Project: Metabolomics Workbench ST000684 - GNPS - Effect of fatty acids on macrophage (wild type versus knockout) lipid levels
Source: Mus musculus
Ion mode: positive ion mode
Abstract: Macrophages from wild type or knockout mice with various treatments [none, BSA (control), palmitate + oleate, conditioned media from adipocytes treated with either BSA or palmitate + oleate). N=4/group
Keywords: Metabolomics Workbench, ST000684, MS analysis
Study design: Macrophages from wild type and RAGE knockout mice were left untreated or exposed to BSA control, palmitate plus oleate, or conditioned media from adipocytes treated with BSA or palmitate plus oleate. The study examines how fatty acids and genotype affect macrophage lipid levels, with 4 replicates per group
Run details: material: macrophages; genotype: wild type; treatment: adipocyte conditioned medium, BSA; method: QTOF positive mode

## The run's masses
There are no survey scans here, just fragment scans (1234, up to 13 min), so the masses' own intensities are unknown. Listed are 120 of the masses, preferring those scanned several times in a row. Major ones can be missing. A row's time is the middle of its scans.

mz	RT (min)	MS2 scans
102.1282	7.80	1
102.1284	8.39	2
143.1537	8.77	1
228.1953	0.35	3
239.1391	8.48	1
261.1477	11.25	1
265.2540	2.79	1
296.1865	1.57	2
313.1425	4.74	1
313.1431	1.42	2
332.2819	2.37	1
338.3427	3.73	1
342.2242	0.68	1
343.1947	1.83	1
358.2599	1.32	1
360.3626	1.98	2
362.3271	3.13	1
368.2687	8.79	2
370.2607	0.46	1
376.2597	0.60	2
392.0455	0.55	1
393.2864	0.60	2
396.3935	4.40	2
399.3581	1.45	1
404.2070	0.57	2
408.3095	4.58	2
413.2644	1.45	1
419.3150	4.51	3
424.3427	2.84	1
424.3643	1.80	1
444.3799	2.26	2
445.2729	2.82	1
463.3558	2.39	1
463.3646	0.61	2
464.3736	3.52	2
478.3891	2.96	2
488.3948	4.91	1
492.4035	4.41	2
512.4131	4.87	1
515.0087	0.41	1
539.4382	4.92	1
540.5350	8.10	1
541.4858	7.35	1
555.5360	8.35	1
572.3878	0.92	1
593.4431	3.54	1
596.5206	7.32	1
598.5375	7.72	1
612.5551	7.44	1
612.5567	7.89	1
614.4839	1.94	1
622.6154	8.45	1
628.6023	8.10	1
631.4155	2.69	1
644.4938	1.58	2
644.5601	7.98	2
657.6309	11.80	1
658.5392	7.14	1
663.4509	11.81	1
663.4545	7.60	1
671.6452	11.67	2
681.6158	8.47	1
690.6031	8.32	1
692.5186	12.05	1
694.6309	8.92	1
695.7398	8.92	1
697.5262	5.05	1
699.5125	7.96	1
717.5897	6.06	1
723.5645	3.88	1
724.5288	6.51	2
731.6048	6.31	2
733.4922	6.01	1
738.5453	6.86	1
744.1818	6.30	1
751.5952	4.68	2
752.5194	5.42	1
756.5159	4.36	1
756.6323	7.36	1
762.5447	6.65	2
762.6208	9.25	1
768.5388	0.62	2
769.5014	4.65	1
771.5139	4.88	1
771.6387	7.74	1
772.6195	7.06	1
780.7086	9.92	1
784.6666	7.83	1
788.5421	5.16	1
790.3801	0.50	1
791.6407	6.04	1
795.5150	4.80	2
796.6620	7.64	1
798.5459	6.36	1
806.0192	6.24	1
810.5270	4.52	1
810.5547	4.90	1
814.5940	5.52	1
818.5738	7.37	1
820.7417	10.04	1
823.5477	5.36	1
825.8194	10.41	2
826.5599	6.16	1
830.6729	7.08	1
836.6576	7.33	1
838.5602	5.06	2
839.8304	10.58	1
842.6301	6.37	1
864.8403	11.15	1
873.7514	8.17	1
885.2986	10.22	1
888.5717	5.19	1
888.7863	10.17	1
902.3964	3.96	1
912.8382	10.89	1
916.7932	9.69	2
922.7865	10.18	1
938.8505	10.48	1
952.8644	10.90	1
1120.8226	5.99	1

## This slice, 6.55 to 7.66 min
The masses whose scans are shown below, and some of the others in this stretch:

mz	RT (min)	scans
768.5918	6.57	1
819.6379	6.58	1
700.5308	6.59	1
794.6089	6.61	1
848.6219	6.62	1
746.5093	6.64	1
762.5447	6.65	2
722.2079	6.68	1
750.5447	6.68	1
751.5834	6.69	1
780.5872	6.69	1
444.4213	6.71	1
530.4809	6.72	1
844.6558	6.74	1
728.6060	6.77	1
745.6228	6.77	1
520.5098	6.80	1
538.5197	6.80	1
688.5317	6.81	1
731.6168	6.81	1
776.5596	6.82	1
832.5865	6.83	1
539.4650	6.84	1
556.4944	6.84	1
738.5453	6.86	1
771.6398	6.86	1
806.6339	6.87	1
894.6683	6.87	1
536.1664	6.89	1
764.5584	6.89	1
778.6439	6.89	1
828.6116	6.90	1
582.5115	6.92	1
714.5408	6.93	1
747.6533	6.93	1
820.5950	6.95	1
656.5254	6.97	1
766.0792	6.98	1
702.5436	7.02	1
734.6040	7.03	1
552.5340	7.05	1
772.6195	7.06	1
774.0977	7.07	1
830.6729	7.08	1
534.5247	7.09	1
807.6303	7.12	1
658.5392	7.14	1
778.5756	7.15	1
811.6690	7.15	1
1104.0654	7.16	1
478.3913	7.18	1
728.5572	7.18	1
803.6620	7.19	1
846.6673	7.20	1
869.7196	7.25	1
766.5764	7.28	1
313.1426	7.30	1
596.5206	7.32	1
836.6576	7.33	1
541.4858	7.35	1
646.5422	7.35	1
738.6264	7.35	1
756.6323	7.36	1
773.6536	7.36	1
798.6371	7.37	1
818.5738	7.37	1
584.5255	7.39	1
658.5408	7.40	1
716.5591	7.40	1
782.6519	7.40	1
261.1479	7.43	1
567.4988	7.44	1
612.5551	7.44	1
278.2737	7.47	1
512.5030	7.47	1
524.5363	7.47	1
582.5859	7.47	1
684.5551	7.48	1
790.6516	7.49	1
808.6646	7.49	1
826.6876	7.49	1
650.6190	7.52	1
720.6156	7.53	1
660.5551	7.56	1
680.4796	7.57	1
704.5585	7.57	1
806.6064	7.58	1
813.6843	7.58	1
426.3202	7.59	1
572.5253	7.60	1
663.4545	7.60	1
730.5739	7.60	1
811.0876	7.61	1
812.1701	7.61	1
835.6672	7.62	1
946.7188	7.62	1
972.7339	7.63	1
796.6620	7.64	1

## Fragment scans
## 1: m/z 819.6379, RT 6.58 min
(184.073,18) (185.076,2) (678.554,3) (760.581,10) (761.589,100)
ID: A weak lead: SM 43:6;O2, C48H87N2O6P, [M+H]+. (p = 0.66).
Assigned peaks: 184.073 C5H15NO4P+ | 760.581 C46H81O6P+•

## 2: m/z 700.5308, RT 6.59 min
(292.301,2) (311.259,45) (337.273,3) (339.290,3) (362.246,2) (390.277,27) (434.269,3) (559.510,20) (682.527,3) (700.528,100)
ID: C39H75NO7P+; most likely C39H74NO7P as [M+H]+. No structure assigned. (p = 1.00). Class: Glycerophospholipids.
Assigned peaks: 292.301 C20H38N+ | 311.259 C19H35O3+ | 337.273 C21H37O3+ | 339.290 C21H39O3+ | 390.277 C20H41NO4P+ | 434.269 C21H41NO6P+ | 559.510 C37H67O3+ loss of C2H8NO4P | 700.528 C39H75NO7P+ (precursor)

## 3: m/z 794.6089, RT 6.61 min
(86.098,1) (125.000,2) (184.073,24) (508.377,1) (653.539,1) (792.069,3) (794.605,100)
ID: ether phosphatidylcholine; PC O-38:5; C46H84NO7P; [M+H]+. Only the total of carbons and double bonds is known.
Assigned peaks: 125.000 C2H6O4P+ | 184.073 C5H15NO4P+ | 794.605 C46H85NO7P+ (precursor)

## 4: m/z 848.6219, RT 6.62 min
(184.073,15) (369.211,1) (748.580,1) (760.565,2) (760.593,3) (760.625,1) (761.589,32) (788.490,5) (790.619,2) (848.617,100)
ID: Tentative composition C49H87NO8P+. This scan alone may not settle the call.

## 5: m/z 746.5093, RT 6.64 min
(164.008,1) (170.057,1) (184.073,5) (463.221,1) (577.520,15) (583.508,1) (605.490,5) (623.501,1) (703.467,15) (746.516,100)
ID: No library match. Tentative formulas, best first: C41H74NNaO7P+, score 0.09. Precursor loses C2H8NO4P to 605.490.

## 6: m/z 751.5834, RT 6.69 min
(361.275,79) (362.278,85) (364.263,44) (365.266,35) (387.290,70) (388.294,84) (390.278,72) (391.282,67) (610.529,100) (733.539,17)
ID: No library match. Tentative formulas, best first: C43H79N2O8+, score 0.11.

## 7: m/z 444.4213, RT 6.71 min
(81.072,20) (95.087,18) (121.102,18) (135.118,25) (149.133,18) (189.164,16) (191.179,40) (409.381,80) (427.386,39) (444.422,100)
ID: C30H54NO+; most likely C30H50O as [M+NH4]+. No structure assigned. (p = 0.86).
Assigned peaks: 95.087 C7H11+ | 121.102 C9H13+ | 149.133 C11H17+ | 189.164 C14H21+ | 191.179 C14H23+ | 409.381 C30H49+ loss of H2O + NH3 | 444.422 C30H54NO+ (precursor)

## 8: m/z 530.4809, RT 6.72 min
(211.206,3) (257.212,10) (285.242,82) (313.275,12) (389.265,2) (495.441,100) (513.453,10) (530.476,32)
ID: Level 3: DG 14:0_14:0 | C31H60O5 | [M+NH4]+.
Assigned peaks: 257.212 C15H29O3+ | 285.242 C17H33O3+ | 313.275 C19H37O3+ | 495.441 C31H59O4+ loss of H2O + NH3 | 513.453 C31H61O5+ loss of NH3 | 530.476 C31H64NO5+ (precursor)

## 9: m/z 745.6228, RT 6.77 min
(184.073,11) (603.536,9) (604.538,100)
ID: The ion is C42H86N2O6P+.

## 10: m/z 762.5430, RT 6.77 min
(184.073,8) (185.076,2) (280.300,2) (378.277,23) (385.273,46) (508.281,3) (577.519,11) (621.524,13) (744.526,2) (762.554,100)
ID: The ion is C44H77NO7P+. (p = 1.00). Class: Glycerophospholipids.
Assigned peaks: 184.073 C5H15NO4P+ | 508.281 C27H43NO6P+ | 577.519 C37H69O4+ loss of C7H8NO3P | 621.524 C42H69O3+ loss of C2H8NO4P

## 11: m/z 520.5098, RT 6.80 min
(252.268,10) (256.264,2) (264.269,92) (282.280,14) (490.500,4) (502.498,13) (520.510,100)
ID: The ion is C34H66NO2+. (p = 1.00). Class: Sphingolipids.
Assigned peaks: 252.268 C17H34N+ | 264.269 C18H34N+ | 282.280 C18H36NO+ | 502.498 C34H64NO+ loss of H2O | 520.510 C34H66NO2+ (precursor)

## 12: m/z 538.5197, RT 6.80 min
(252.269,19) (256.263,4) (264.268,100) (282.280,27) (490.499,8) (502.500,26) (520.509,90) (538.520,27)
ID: Level 3: Cer 18:1;O2/16:0 | C34H67NO3 | [M+H]+. Double-bond positions are not determined.
Assigned peaks: 252.269 C17H34N+ | 256.263 C16H34NO+ | 264.268 C18H34N+ | 282.280 C18H36NO+ | 490.499 C33H64NO+ loss of CH4O2 | 502.500 C34H64NO+ loss of 2 H2O | 520.509 C34H66NO2+ loss of H2O | 538.520 C34H68NO3+ (precursor)

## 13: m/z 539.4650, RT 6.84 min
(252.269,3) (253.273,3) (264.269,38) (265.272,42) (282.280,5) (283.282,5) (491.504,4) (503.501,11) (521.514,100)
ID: Tentative composition C33H63O5+. Some main peaks are unassigned, so the spectrum may be mixed.

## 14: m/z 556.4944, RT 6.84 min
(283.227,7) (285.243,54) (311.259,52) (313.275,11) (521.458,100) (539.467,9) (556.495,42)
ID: diacylglycerol; DG 14:0_16:1; C33H62O5; [M+NH4]+.
Assigned peaks: 283.227 C17H31O3+ | 285.243 C17H33O3+ | 311.259 C19H35O3+ | 313.275 C19H37O3+ | 521.458 C33H61O4+ loss of H2O + NH3 | 539.467 C33H63O5+ loss of NH3 | 556.495 C33H66NO5+ (precursor)

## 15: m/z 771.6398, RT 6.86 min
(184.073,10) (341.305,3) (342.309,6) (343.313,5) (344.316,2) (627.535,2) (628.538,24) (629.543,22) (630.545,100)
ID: A weak lead: SM 39:2;O2, C44H87N2O6P, [M+H]+. (p = 0.65).
Assigned peaks: 184.073 C5H15NO4P+

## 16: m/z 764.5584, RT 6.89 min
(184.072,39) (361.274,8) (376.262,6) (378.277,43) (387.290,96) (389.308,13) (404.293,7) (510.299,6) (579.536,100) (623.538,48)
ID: The ion is C44H79NO7P+. (p = 1.00).
Assigned peaks: 184.072 C5H15NO4P+ | 361.274 C23H37O3+ | 387.290 C25H39O3+ | 510.299 C27H45NO6P+ | 579.536 C37H71O4+ loss of C7H8NO3P

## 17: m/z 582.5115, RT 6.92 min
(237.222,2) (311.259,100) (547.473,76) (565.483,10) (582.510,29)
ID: [M+NH4]+ of DG 16:1_16:1, C35H64O5 (rule-based lipid annotation).
Assigned peaks: 311.259 C19H35O3+ | 547.473 C35H63O4+ loss of H2O + NH3 | 565.483 C35H65O5+ loss of NH3 | 582.510 C35H68NO5+ (precursor)

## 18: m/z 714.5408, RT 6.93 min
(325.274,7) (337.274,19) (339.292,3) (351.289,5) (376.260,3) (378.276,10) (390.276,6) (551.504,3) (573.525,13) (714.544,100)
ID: C40H77NO7P+; most likely C40H76NO7P as [M+H]+. No structure assigned. (p = 0.94). Class: Glycerophospholipids.
Assigned peaks: 325.274 C20H37O3+ | 337.274 C21H37O3+ | 339.292 C24H37N+• | 351.289 C22H39O3+ | 376.260 C19H39NO4P+ | 551.504 C35H67O4+ loss of C5H10NO3P | 573.525 C38H69O3+ loss of C2H8NO4P | 714.544 C40H77NO7P+ (precursor)

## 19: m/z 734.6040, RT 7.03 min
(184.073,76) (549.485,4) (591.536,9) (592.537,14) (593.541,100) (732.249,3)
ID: [M+H]+ of PC O-33:0, C41H84NO7P (rule-based lipid annotation). Sum composition; the individual chains are not resolved.
Assigned peaks: 184.073 C5H15NO4P+ | 591.536 C38H71O4+

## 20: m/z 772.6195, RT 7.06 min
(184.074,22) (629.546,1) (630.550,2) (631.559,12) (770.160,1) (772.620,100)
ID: [M+H]+ of PC O-36:2, C44H86NO7P (rule-based lipid annotation). Sum composition; the individual chains are not resolved.
Assigned peaks: 184.074 C5H15NO4P+ | 772.620 C44H87NO7P+ (precursor)

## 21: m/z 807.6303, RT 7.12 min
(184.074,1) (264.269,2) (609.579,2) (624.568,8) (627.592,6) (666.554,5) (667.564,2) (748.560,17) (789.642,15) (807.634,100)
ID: Likely the lipid SM 40:2;O2 (C45H89N2O6P, [M+Na]+). This scan alone may not settle the call. (p = 0.83).
Assigned peaks: 264.269 C18H34N+ | 748.560 C42H80NNaO6P+ loss of C3H9N | 807.634 C45H89N2NaO6P+ (precursor)

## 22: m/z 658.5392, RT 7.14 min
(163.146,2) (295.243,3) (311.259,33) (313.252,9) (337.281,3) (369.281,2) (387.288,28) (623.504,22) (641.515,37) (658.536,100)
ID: DG 16:1_22:5, C41H68O5, [M+NH4]+; diacylglycerol by its class-specific fragments. Chain lengths come from the fragments; sn-positions and double-bond positions are open.
Assigned peaks: 295.243 C22H31+ | 311.259 C19H35O3+ | 313.252 C22H33O+ | 369.281 C25H37O2+ | 387.288 C25H39O3+ | 623.504 C41H67O4+ loss of H2O + NH3 | 641.515 C41H69O5+ loss of NH3 | 658.536 C41H72NO5+ (precursor)

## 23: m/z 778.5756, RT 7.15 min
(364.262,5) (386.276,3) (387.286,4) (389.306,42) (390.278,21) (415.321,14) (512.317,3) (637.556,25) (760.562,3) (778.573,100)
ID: C45H81NO7P+; most likely C45H80NO7P as [M+H]+. No structure assigned. (p = 0.97). Class: Glycerophospholipids.
Assigned peaks: 387.286 C25H39O3+ | 389.306 C25H41O3+ | 415.321 C27H43O3+ | 512.317 C27H47NO6P+ | 637.556 C43H73O3+ loss of C2H8NO4P | 760.562 C45H79NO6P+ loss of H2O | 778.573 C45H81NO7P+ (precursor)

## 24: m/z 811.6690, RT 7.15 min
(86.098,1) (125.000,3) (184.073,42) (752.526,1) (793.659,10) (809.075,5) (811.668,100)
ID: sphingomyelin; SM 42:3;O2; C47H91N2O6P; [M+H]+. Sum composition; the individual chains are not resolved.
Assigned peaks: 125.000 C2H6O4P+ | 184.073 C5H15NO4P+ | 793.659 C47H90N2O5P+ loss of H2O | 811.668 C47H92N2O6P+ (precursor)

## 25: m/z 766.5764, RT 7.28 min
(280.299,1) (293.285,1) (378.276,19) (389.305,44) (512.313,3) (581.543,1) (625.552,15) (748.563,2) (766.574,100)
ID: The ion is C44H81NO7P+. (p = 0.99). Class: Glycerophospholipids.
Assigned peaks: 389.305 C25H41O3+ | 512.313 C27H47NO6P+ | 625.552 C42H73O3+ loss of C2H8NO4P | 748.563 C44H79NO6P+ loss of H2O | 766.574 C44H81NO7P+ (precursor)

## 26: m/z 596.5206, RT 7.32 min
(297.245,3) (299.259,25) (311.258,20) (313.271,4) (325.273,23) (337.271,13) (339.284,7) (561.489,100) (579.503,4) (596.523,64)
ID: C36H70NO5+; most likely C36H66O5 as [M+NH4]+. No structure assigned. (p = 0.99). Class: Glycerolipids.
Assigned peaks: 299.259 C18H35O3+ | 311.258 C19H35O3+ | 325.273 C20H37O3+ | 337.271 C21H37O3+ | 561.489 C36H65O4+ loss of H2O + NH3 | 596.523 C36H70NO5+ (precursor)

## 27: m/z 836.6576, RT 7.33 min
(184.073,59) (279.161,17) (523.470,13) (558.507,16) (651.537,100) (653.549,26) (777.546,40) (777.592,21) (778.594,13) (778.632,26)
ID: Precursor ion composition C49H91NO7P+; no structure assigned.
Assigned peaks: 184.073 C5H15NO4P+ | 279.161 C19H21NO+• | 523.470 C33H63O4+

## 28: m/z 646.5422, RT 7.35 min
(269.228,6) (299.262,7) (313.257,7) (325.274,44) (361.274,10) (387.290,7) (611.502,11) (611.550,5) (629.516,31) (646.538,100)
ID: [M+NH4]+ of DG 17:1_20:4, C40H68O5 (rule-based lipid annotation). Chain lengths come from the fragments; sn-positions and double-bond positions are open.
Assigned peaks: 269.228 C20H29+ | 299.262 C21H33N+• | 325.274 C20H37O3+ | 361.274 C23H37O3+ | 387.290 C25H39O3+ | 611.502 C40H67O4+ loss of H2O + NH3 | 629.516 C40H69O5+ loss of NH3 | 646.538 C40H72NO5+ (precursor)

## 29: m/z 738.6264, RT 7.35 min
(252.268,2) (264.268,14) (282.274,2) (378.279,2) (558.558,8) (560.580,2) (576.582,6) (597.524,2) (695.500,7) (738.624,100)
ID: C44H84NO7+; most likely C44H85NO8 as [M+H-H2O]+. No structure assigned. (p = 1.00). Class: Sphingolipids.
Assigned peaks: 252.268 C17H34N+ | 264.268 C18H34N+ | 378.279 C26H36NO+ | 558.558 C38H72NO+ loss of C6H12O6 | 560.580 C38H74NO+ loss of C6H10O6 | 738.624 C44H84NO7+ (precursor)

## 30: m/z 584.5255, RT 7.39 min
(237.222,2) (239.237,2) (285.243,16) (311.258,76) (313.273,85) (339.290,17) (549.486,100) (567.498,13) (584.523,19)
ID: The fragments point to diacylglycerol: DG 16:0_16:1, C35H66O5, [M+NH4]+. Chain lengths come from the fragments; sn-positions and double-bond positions are open.
Assigned peaks: 285.243 C17H33O3+ | 311.258 C19H35O3+ | 313.273 C19H37O3+ | 339.290 C21H39O3+ | 549.486 C35H65O4+ loss of H2O + NH3 | 567.498 C35H67O5+ loss of NH3 | 584.523 C35H70NO5+ (precursor)

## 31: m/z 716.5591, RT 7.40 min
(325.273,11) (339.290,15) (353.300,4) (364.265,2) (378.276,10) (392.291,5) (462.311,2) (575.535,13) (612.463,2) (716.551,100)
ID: C40H78NO7P, [M+H]+: PE O-35:2 or an isomer (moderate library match).
Assigned peaks: 325.273 C20H37O3+ | 339.290 C21H39O3+ | 378.276 C19H41NO4P+ | 716.551 C40H79NO7P+ (precursor)

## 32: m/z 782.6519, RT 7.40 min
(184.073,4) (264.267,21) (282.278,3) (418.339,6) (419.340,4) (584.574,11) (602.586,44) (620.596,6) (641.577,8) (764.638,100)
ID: C46H88NO8+; most likely C46H87NO8 as [M+H]+. No structure assigned. (p = 0.96). Class: Sphingolipids.
Assigned peaks: 264.267 C18H34N+ | 584.574 C40H74NO+ loss of C6H14O7 | 602.586 C40H76NO2+ loss of C6H12O6 | 620.596 C40H78NO3+ loss of C6H10O5 | 764.638 C46H86NO7+ loss of H2O

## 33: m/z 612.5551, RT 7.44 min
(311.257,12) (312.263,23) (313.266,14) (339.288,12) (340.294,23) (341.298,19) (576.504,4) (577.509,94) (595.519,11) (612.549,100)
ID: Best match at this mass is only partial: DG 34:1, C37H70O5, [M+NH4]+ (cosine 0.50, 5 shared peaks). No confident formula.

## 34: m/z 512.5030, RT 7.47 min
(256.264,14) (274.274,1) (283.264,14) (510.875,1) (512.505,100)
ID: The ion is C32H66NO3+. (p = 0.99).
Assigned peaks: 256.264 C16H34NO+ | 274.274 C16H36NO2+ | 283.264 C18H35O2+ | 512.505 C32H66NO3+ (precursor)

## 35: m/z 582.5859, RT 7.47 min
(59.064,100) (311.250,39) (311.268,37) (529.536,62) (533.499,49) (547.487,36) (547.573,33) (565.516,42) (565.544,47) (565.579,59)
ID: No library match. No confident formula.

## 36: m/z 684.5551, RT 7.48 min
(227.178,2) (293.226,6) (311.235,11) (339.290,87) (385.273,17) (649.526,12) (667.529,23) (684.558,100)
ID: C43H74NO5+; most likely C43H70O5 as [M+NH4]+. No structure assigned. (p = 1.00).
Assigned peaks: 293.226 C22H29+ | 311.235 C22H31O+ | 339.290 C21H39O3+ | 385.273 C25H37O3+ | 667.529 C43H71O5+ loss of NH3 | 684.558 C43H74NO5+ (precursor)

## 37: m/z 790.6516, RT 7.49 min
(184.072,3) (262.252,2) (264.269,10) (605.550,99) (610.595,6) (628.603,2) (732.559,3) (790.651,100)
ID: A weak lead: HexCer 42:3;O2, C48H89NO8, [M+H-H2O]+. (p = 0.54).
Assigned peaks: 264.269 C18H34N+ | 605.550 C39H73O4+ loss of C9H15NO3 | 610.595 C42H76NO+ loss of C6H12O6 | 790.651 C48H88NO7+ (precursor)

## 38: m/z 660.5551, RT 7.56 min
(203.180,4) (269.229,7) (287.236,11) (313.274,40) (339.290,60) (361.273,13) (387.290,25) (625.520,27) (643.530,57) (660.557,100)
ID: DG 38:5, C41H70O5, [M+NH4]+; diacylglycerol by its class-specific fragments.
Assigned peaks: 203.180 C15H23+ | 287.236 C20H31O+ | 313.274 C19H37O3+ | 339.290 C21H39O3+ | 361.273 C23H37O3+ | 387.290 C25H39O3+ | 625.520 C41H69O4+ loss of H2O + NH3 | 643.530 C41H71O5+ loss of NH3 | 660.557 C41H74NO5+ (precursor)

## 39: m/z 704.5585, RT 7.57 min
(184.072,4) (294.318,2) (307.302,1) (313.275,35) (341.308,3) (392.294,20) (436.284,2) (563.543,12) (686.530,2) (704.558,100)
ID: The ion is C39H79NO7P+. (p = 0.99).
Assigned peaks: 184.072 C5H15NO4P+ | 294.318 C20H40N+ | 313.275 C19H37O3+ | 392.294 C20H43NO4P+ | 436.284 C21H43NO6P+ | 563.543 C37H71O3+ loss of C2H8NO4P | 704.558 C39H79NO7P+ (precursor)

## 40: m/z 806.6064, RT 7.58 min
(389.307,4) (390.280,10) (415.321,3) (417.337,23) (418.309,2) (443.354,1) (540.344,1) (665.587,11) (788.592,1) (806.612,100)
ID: C47H85NO7P+; most likely C47H84NO7P as [M+H]+. No structure assigned. (p = 0.97). Class: Glycerophospholipids.
Assigned peaks: 415.321 C27H43O3+ | 417.337 C27H45O3+ | 443.354 C29H47O3+ | 540.344 C29H51NO6P+ | 665.587 C45H77O3+ loss of C2H8NO4P | 788.592 C47H83NO6P+ loss of H2O | 806.612 C47H85NO7P+ (precursor)

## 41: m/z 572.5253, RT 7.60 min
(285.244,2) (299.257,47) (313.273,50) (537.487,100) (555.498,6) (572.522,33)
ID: diacylglycerol; DG 15:0_16:0; C34H66O5; [M+NH4]+.
Assigned peaks: 299.257 C18H35O3+ | 313.273 C19H37O3+ | 537.487 C34H65O4+ loss of H2O + NH3 | 555.498 C34H67O5+ loss of NH3 | 572.522 C34H70NO5+ (precursor)

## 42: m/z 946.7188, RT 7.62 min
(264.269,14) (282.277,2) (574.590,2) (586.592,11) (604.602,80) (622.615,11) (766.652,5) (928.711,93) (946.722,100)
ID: C52H100NO13+; most likely C52H99NO13 as [M+H]+. No structure assigned. (p = 1.00). Class: Sphingolipids.
Assigned peaks: 264.269 C18H34N+ | 586.592 C40H76NO+ | 604.602 C40H78NO2+ | 622.615 C40H80NO3+ | 766.652 C46H88NO7+ loss of C6H12O6 | 928.711 C52H98NO12+ loss of H2O | 946.722 C52H100NO13+ (precursor)

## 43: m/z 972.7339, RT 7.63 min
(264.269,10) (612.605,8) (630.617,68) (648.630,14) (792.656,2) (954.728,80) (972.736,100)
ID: A weak lead: Hex2Cer 42:2;O2, C54H101NO13, [M+H]+. (p = 0.58).
Assigned peaks: 264.269 C18H34N+ | 612.605 C42H78NO+ | 630.617 C42H80NO2+ | 648.630 C42H82NO3+ | 954.728 C54H100NO12+ loss of H2O | 972.736 C54H102NO13+ (precursor)

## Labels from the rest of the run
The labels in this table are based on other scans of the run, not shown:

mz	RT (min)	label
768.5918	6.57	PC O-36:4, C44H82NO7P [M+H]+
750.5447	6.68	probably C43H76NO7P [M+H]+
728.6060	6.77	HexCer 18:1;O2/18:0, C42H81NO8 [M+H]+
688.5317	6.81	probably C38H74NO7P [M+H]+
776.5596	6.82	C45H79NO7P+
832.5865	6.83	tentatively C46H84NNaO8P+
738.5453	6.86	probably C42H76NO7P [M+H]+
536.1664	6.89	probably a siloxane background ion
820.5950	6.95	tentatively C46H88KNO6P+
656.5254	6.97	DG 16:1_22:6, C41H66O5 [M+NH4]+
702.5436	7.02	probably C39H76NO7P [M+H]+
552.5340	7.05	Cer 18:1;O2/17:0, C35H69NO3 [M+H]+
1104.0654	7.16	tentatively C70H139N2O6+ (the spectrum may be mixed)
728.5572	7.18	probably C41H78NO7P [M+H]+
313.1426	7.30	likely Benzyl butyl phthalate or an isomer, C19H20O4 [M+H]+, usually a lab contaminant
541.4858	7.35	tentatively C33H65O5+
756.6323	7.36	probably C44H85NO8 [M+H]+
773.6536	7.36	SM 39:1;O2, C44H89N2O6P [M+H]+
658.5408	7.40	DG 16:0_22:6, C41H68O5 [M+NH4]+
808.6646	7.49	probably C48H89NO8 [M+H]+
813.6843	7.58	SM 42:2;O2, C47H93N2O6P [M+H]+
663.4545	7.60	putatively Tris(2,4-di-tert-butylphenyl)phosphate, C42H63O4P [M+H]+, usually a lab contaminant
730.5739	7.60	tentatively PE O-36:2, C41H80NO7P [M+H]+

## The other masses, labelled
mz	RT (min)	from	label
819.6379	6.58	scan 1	tentatively SM 43:6;O2, C48H87N2O6P [M+H]+
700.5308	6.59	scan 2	probably C39H74NO7P [M+H]+
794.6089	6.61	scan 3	PC O-38:5, C46H84NO7P [M+H]+
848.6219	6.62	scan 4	tentatively C49H87NO8P+
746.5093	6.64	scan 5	unlabelled
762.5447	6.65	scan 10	C44H77NO7P+
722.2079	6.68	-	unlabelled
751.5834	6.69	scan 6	unlabelled
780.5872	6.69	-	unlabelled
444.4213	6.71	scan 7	probably C30H50O [M+NH4]+
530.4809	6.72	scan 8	DG 14:0_14:0, C31H60O5 [M+NH4]+
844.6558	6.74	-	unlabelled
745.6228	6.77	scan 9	probably C42H86N2O6P+
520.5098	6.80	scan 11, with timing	probably [M+H-H2O]+ of the molecule that gives 538.5197 (Cer 18:1;O2/16:0)
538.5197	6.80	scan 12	Cer 18:1;O2/16:0, C34H67NO3 [M+H]+
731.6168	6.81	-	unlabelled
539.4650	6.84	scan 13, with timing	probably [M+H]+ of the molecule that gives 556.4944 (DG 14:0_16:1)
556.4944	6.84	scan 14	DG 14:0_16:1, C33H62O5 [M+NH4]+
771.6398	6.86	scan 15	tentatively SM 39:2;O2, C44H87N2O6P [M+H]+
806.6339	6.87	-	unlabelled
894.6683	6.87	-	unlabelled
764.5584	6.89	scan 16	C44H79NO7P+
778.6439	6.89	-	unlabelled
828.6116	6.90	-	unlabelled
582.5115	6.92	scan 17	DG 16:1_16:1, C35H64O5 [M+NH4]+
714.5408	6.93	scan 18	probably C40H76NO7P [M+H]+
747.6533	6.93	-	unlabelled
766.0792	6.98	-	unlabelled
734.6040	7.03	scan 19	PC O-33:0, C41H84NO7P [M+H]+
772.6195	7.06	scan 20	PC O-36:2, C44H86NO7P [M+H]+
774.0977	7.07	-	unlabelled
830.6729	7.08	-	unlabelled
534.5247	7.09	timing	probably [M+H-H2O]+ of the molecule that gives 552.5340 (Cer 18:1;O2/17:0)
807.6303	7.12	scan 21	likely SM 40:2;O2, C45H89N2O6P [M+Na]+
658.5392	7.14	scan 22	DG 16:1_22:5, C41H68O5 [M+NH4]+
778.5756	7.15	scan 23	probably C45H80NO7P [M+H]+
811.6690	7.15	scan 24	SM 42:3;O2, C47H91N2O6P [M+H]+
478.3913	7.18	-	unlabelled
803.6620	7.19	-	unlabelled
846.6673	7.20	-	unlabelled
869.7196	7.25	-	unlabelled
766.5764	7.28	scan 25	C44H81NO7P+
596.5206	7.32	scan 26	probably C36H66O5 [M+NH4]+
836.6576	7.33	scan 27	C49H91NO7P+
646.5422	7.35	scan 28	DG 17:1_20:4, C40H68O5 [M+NH4]+
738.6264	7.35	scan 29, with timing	probably [M+H-H2O]+ of the molecule that gives 756.6323 (C44H85NO8)
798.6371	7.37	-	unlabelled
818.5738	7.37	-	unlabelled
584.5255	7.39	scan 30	DG 16:0_16:1, C35H66O5 [M+NH4]+
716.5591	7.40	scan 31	tentatively PE O-35:2 or an isomer, C40H78NO7P [M+H]+
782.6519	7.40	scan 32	probably C46H87NO8 [M+H]+
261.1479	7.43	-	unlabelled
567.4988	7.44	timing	probably [M+H]+ of the molecule that gives 584.5255 (DG 16:0_16:1)
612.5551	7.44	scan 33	unlabelled
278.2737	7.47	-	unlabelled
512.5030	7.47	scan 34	C32H66NO3+
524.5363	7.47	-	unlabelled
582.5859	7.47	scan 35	unlabelled
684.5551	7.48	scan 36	probably C43H70O5 [M+NH4]+
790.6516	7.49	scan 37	tentatively HexCer 42:3;O2, C48H89NO8 [M+H-H2O]+
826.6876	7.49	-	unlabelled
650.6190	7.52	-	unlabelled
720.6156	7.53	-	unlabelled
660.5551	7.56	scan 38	DG 38:5, C41H70O5 [M+NH4]+
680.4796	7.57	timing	probably [M+NH4]+ of the molecule that gives 663.4545 (putatively Tris(2,4-di-tert-butylphenyl)phosphate), usually a lab contaminant
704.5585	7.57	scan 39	C39H79NO7P+
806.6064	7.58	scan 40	probably C47H84NO7P [M+H]+
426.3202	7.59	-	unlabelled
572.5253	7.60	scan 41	DG 15:0_16:0, C34H66O5 [M+NH4]+
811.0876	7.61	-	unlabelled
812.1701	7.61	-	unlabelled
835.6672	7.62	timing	probably [M+Na]+ of the molecule that gives 813.6843 (SM 42:2;O2)
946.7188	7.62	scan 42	probably C52H99NO13 [M+H]+
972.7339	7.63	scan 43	tentatively Hex2Cer 42:2;O2, C54H101NO13 [M+H]+
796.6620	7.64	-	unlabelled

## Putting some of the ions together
- At 6.80 min, 2 masses probably come from one molecule, Cer 18:1;O2/16:0 (C34H67NO3): 538.5197 [M+H]+ and 520.5098 [M+H-H2O]+.
- At 6.84 min, 2 masses probably come from one molecule, DG 14:0_16:1 (C33H62O5): 556.4944 [M+NH4]+ and 539.4650 [M+H]+.
- At 7.05 min, 2 masses probably come from one molecule, Cer 18:1;O2/17:0 (C35H69NO3): 552.5340 [M+H]+ and 534.5247 [M+H-H2O]+.
- At 7.36 min, 2 masses probably come from one molecule, C44H85NO8: 756.6323 [M+H]+ and 738.6264 [M+H-H2O]+.
- At 7.39 min, 2 masses probably come from one molecule, DG 16:0_16:1 (C35H66O5): 584.5255 [M+NH4]+ and 567.4988 [M+H]+.
- At 7.58 min, 2 masses probably come from one molecule, SM 42:2;O2 (C47H93N2O6P): 813.6843 [M+H]+ and 835.6672 [M+Na]+.
- At 7.60 min, 2 masses probably come from one molecule, putatively Tris(2,4-di-tert-butylphenyl)phosphate (C42H63O4P), usually a lab contaminant: 663.4545 [M+H]+ and 680.4796 [M+NH4]+.